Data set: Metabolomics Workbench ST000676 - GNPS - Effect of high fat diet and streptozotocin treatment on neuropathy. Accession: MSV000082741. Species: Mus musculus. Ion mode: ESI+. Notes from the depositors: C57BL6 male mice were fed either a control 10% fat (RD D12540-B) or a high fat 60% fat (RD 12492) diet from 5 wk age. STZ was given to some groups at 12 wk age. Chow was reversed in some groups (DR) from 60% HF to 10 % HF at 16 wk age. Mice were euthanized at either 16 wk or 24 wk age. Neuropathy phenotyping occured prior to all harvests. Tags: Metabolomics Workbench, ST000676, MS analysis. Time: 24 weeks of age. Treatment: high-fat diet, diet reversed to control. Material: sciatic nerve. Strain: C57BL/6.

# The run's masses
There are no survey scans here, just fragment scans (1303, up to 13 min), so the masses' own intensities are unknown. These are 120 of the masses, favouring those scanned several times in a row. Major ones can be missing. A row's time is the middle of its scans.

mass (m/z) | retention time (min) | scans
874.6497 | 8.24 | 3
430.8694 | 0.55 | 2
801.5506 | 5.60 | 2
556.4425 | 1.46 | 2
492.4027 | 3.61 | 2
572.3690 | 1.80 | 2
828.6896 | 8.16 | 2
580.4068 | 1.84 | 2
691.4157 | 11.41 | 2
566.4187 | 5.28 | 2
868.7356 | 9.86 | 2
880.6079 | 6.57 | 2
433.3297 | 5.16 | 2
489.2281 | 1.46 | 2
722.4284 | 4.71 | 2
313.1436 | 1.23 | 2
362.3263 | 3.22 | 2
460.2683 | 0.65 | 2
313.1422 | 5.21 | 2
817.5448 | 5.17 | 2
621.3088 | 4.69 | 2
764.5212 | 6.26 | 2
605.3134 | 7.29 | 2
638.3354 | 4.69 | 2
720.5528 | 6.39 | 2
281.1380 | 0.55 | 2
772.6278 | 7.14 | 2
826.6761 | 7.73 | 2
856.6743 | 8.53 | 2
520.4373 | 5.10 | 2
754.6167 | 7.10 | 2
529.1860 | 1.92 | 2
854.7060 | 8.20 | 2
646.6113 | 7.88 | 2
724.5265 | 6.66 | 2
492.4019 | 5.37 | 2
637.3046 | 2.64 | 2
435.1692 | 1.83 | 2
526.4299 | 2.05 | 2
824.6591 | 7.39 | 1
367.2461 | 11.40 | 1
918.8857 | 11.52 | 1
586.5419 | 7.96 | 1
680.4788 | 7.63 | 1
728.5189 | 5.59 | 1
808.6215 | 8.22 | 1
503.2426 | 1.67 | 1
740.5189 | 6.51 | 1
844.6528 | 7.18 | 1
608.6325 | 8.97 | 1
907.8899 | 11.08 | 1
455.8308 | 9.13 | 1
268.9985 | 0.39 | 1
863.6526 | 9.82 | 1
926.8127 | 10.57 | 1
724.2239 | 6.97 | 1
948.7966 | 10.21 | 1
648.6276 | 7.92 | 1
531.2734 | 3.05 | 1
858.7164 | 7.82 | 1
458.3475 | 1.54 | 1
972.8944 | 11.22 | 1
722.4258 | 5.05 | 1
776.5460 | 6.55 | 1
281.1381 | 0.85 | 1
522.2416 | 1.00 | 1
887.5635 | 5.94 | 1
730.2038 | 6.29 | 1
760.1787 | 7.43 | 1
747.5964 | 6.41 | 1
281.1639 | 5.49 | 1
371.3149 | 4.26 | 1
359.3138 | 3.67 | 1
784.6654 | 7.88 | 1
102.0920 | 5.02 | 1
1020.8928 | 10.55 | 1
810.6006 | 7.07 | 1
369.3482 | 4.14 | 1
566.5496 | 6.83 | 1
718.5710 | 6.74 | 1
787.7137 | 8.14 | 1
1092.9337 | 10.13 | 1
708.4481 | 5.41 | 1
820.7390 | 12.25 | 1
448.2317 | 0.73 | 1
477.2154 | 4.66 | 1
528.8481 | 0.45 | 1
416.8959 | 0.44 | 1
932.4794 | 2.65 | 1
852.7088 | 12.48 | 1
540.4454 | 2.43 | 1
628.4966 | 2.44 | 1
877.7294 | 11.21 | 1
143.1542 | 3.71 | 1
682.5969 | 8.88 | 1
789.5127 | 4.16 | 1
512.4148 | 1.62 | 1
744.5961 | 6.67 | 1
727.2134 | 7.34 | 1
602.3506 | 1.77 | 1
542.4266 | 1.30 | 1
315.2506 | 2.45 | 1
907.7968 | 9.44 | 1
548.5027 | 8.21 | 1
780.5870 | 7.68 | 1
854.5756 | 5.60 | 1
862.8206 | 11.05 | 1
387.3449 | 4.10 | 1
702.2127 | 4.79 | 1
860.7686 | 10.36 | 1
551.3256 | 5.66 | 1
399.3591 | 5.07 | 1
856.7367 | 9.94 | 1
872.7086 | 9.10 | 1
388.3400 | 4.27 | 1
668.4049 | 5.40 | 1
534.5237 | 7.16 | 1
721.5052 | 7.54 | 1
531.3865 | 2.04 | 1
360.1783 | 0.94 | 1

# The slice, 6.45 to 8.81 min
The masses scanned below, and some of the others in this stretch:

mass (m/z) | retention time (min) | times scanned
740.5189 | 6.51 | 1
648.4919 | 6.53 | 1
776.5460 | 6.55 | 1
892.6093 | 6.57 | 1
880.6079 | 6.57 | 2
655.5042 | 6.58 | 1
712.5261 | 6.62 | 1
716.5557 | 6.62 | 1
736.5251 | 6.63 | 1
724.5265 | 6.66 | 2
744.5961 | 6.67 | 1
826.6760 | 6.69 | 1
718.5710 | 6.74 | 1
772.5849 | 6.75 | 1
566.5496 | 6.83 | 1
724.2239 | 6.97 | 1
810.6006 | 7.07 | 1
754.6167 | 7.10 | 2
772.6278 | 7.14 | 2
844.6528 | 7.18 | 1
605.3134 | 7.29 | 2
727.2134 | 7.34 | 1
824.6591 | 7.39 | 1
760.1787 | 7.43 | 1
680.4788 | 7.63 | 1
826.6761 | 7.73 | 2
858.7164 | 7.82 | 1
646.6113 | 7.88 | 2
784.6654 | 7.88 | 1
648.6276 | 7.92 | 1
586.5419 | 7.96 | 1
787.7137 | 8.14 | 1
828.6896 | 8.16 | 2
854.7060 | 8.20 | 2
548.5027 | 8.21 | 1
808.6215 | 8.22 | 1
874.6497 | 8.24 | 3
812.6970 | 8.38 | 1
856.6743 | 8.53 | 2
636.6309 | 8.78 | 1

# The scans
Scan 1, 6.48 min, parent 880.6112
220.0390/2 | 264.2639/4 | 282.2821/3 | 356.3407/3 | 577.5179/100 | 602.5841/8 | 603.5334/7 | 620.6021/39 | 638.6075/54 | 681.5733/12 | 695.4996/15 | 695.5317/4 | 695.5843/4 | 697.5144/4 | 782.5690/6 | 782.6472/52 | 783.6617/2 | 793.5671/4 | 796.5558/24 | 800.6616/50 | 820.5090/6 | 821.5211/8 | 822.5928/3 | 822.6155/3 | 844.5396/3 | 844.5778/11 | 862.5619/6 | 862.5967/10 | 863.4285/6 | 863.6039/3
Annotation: Best ion formula, uncertain: C46H90NO12S+. This scan alone may not settle the call.
Peak formulas, by exact mass: m/z 844.5778 C46H84O11S+•; m/z 800.6616 C46H90NO9+ loss of SO3; m/z 796.5558 C41H82NO11S+ loss of C5H8O; m/z 782.6472 C46H88NO8+ loss of H2O4S; m/z 638.6075 C40H80NO4+; m/z 602.5841 C40H76NO2+; m/z 577.5179 C37H69O4+

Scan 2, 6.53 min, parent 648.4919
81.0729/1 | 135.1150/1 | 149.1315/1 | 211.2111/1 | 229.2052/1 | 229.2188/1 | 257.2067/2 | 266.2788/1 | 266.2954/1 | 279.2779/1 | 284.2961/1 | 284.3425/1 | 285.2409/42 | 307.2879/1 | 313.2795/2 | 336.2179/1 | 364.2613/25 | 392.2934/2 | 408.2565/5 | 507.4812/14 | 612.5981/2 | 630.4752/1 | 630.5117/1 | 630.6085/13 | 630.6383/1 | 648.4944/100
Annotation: Likely formula C35H70NO7P ([M+H]+, ion C35H71NO7P+). This scan alone may not settle the call.
Peak formulas, by exact mass: m/z 648.4944 C35H71NO7P+ precursor; m/z 392.2934 C20H43NO4P+; m/z 364.2613 C18H39NO4P+; m/z 285.2409 C17H33O3+

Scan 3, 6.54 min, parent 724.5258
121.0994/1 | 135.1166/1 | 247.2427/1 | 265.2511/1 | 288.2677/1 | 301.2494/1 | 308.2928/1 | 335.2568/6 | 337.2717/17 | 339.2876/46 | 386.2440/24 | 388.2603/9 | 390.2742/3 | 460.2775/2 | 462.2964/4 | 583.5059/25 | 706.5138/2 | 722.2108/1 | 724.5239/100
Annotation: Tentatively the lipid PE O-36:5 (C41H74NO7P, [M+H]+).
Peak formulas, by exact mass: m/z 724.5239 C41H75NO7P+ precursor; m/z 706.5138 C41H73NO6P+ loss of H2O; m/z 583.5059 C39H67O3+ loss of C2H8NO4P; m/z 462.2964 C23H45NO6P+; m/z 390.2742 C20H41NO4P+; m/z 388.2603 C20H39NO4P+; m/z 386.2440 C20H37NO4P+; m/z 339.2876 C21H39O3+; m/z 337.2717 C21H37O3+; m/z 335.2568 C21H35O3+

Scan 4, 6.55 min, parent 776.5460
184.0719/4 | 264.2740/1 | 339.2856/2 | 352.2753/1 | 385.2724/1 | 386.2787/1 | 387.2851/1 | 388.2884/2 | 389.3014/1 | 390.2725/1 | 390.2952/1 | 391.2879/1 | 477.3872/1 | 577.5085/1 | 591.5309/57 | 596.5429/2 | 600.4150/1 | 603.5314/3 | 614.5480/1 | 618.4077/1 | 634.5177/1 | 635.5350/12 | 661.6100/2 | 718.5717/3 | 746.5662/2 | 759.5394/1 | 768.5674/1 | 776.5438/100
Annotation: Best ion formula, uncertain: C41H79NO10P+.
Peak formulas, by exact mass: m/z 776.5438 C41H79NO10P+ precursor; m/z 635.5350 C36H76O6P+ loss of C5H3NO4; m/z 603.5314 C39H71O4+ loss of C2H8NO6P; m/z 591.5309 C38H71O4+ loss of C3H8NO6P; m/z 184.0719 C5H15NO4P+

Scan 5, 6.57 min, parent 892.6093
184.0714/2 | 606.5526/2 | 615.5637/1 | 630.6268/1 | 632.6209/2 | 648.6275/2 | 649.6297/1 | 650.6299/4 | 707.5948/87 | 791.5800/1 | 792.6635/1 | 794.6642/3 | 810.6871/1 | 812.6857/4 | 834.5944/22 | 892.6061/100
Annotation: Composition C50H87NO10P+; not identified further.

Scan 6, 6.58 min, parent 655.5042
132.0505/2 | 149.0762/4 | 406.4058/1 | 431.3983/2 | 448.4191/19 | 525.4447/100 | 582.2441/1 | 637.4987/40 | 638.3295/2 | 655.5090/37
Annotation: Best ion formula, uncertain: C37H71N2O5S+.
Peak formulas, by exact mass: m/z 655.5090 C37H71N2O5S+ precursor; m/z 637.4987 C37H69N2O4S+ loss of H2O

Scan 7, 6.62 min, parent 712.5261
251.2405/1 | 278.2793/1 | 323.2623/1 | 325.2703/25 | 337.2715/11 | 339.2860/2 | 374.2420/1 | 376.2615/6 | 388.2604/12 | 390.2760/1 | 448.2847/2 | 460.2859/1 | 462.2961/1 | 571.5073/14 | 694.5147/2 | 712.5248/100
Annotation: Composition C40H75NO7P+; not identified further. Likely class: Glycerophospholipids.
Peak formulas, by exact mass: m/z 712.5248 C40H75NO7P+ precursor; m/z 694.5147 C40H73NO6P+ loss of H2O; m/z 571.5073 C38H67O3+ loss of C2H8NO4P; m/z 448.2847 C22H43NO6P+; m/z 337.2715 C21H37O3+

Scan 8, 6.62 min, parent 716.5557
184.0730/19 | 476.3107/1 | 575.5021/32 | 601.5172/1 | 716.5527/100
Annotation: Likely formula C40H78NO7P ([M+H]+, ion C40H79NO7P+). Likely class: Glycerophospholipids.
Peak formulas, by exact mass: m/z 716.5527 C40H79NO7P+ precursor; m/z 575.5021 C37H67O4+; m/z 184.0730 C5H15NO4P+

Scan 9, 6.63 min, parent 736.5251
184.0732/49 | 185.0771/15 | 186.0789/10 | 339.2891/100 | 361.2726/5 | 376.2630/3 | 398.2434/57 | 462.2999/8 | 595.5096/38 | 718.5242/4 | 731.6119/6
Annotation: Best ion formula, uncertain: C42H75NO7P+.
Peak formulas, by exact mass: m/z 595.5096 C40H67O3+ loss of C2H8NO4P; m/z 462.2999 C23H45NO6P+; m/z 398.2434 C21H37NO4P+; m/z 361.2726 C23H37O3+; m/z 339.2891 C21H39O3+; m/z 184.0732 C5H15NO4P+

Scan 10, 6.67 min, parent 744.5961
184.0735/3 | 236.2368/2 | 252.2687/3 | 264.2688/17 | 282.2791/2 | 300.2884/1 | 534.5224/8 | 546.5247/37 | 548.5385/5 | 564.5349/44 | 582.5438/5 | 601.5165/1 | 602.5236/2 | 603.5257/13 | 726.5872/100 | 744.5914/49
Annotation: Tentatively the lipid HexCer 36:1;O3 (C42H81NO9, [M+H]+).
Peak formulas, by exact mass: m/z 744.5914 C42H82NO9+ precursor; m/z 726.5872 C42H80NO8+ loss of H2O; m/z 582.5438 C36H72NO4+ loss of C6H10O5; m/z 564.5349 C36H70NO3+ loss of C6H12O6; m/z 548.5385 C36H70NO2+ loss of C6H12O7; m/z 546.5247 C36H68NO2+ loss of C6H14O7; m/z 534.5224 C35H68NO2+; m/z 264.2688 C18H34N+

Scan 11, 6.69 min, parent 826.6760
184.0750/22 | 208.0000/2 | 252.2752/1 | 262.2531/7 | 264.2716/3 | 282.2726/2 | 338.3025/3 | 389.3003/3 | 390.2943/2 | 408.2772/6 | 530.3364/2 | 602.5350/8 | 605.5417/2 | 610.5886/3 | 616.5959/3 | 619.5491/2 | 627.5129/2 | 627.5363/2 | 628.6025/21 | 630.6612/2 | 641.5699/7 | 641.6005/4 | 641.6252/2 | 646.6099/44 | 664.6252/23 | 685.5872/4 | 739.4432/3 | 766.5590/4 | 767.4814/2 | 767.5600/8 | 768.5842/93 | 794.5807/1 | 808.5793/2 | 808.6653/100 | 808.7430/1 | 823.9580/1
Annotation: Best ion formula, uncertain: C48H92NO9+. This scan alone may not settle the call.
Peak formulas, by exact mass: m/z 808.6653 C48H90NO8+ loss of H2O; m/z 664.6252 C42H82NO4+ loss of C6H10O5; m/z 646.6099 C42H80NO3+ loss of C6H12O6; m/z 641.5699 C39H77O6+ loss of C9H15NO3; m/z 628.6025 C42H78NO2+ loss of C6H14O7; m/z 602.5350 C35H72NO6+; m/z 262.2531 C18H32N+; m/z 184.0750 C12H10NO+

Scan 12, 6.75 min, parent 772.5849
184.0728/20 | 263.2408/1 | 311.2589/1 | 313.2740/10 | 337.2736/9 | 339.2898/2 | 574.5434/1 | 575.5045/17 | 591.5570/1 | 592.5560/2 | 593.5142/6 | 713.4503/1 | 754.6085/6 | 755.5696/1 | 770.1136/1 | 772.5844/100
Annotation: Best ion formula, uncertain: C43H83NO8P+. This scan alone may not settle the call.
Peak formulas, by exact mass: m/z 772.5844 C43H83NO8P+ precursor; m/z 593.5142 C37H69O5+ loss of C6H14NO3P; m/z 575.5045 C37H67O4+ loss of C6H16NO4P; m/z 339.2898 C21H39O3+; m/z 337.2736 C21H37O3+; m/z 313.2740 C19H37O3+; m/z 311.2589 C19H35O3+; m/z 184.0728 C5H15NO4P+

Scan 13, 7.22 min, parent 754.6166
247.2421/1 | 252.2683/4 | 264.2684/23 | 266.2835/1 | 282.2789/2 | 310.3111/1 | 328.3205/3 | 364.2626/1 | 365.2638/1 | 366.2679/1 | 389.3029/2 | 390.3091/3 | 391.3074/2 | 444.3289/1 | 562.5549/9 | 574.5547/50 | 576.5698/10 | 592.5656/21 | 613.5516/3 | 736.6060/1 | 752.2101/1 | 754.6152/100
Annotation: The fragments point to hexosylceramide: HexCer 18:1;O2/20:1, C44H83NO8, [M+H]+.
Peak formulas, by exact mass: m/z 754.6152 C44H84NO8+ precursor; m/z 613.5516 C41H73O3+; m/z 592.5656 C38H74NO3+ loss of C6H10O5; m/z 576.5698 C38H74NO2+ loss of C6H10O6; m/z 574.5547 C38H72NO2+ loss of C6H12O6; m/z 562.5549 C37H72NO2+ loss of C7H12O6; m/z 328.3205 C20H42NO2+; m/z 282.2789 C18H36NO+; m/z 264.2684 C18H34N+; m/z 252.2683 C17H34N+

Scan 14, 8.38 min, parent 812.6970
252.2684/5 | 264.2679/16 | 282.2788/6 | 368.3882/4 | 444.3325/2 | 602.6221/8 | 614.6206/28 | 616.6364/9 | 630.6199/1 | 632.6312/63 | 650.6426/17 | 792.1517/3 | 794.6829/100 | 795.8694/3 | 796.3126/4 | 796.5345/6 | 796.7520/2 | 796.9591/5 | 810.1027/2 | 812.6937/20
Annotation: Composition C48H94NO8+; not identified further. Likely class: Sphingolipids.
Peak formulas, by exact mass: m/z 812.6937 C48H94NO8+ precursor; m/z 794.6829 C48H92NO7+ loss of H2O; m/z 650.6426 C42H84NO3+ loss of C6H10O5; m/z 632.6312 C42H82NO2+ loss of C6H12O6; m/z 616.6364 C42H82NO+ loss of C6H12O7; m/z 614.6206 C42H80NO+ loss of C6H14O7; m/z 602.6221 C41H80NO+; m/z 282.2788 C18H36NO+; m/z 264.2679 C18H34N+; m/z 252.2684 C17H34N+

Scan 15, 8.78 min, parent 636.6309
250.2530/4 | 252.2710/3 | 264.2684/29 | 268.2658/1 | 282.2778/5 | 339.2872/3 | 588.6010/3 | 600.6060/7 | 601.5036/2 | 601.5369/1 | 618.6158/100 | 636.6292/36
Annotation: Tentatively the lipid Cer 41:1;O2 (C41H81NO3, [M+H]+).
Peak formulas, by exact mass: m/z 636.6292 C41H82NO3+ precursor; m/z 618.6158 C41H80NO2+ loss of H2O; m/z 600.6060 C41H78NO+ loss of 2 H2O; m/z 282.2778 C18H36NO+; m/z 264.2684 C18H34N+

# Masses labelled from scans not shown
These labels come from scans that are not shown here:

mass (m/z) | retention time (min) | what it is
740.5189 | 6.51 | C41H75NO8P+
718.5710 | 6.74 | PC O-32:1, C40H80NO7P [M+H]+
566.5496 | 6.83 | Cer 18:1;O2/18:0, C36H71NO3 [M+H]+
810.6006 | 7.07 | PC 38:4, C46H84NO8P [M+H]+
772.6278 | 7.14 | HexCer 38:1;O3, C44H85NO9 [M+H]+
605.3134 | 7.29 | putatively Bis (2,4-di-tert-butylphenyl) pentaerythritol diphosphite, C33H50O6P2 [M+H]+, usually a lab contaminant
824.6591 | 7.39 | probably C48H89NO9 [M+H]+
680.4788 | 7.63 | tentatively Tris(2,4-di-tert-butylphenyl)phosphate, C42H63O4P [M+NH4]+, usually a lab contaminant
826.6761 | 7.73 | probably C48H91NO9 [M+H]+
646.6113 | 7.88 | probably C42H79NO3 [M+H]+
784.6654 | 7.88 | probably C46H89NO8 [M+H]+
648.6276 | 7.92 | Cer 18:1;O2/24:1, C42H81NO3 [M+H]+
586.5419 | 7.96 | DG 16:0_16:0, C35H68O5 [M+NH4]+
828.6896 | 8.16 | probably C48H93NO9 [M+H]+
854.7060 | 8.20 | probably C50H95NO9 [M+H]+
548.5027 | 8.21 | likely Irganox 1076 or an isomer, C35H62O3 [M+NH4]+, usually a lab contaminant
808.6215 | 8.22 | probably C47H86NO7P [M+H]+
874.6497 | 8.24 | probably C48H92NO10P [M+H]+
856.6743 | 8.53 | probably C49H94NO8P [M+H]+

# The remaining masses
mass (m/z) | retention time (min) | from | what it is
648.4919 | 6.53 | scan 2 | probably C35H70NO7P [M+H]+
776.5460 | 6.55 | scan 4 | tentatively C41H79NO10P+
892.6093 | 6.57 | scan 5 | probably C50H87NO10P+
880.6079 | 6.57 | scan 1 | tentatively C46H90NO12S+
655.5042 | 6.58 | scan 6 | tentatively C37H71N2O5S+
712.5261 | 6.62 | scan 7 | C40H75NO7P+
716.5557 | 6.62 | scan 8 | probably C40H78NO7P [M+H]+
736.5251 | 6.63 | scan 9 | tentatively C42H75NO7P+
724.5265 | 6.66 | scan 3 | tentatively PE O-36:5, C41H74NO7P [M+H]+
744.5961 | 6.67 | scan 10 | tentatively HexCer 36:1;O3, C42H81NO9 [M+H]+
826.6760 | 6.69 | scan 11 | tentatively C48H92NO9+
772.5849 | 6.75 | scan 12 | tentatively C43H83NO8P+
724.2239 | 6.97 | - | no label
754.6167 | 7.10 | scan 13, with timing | HexCer 18:1;O2/20:1, C44H83NO8 [M+H]+, though it may just be [M+H-H2O]+ of the molecule that gives 772.6278 (HexCer 38:1;O3)
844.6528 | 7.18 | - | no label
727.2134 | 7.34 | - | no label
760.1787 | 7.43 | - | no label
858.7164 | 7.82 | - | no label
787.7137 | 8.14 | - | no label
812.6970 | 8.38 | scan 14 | C48H94NO8+
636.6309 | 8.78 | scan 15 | tentatively Cer 41:1;O2, C41H81NO3 [M+H]+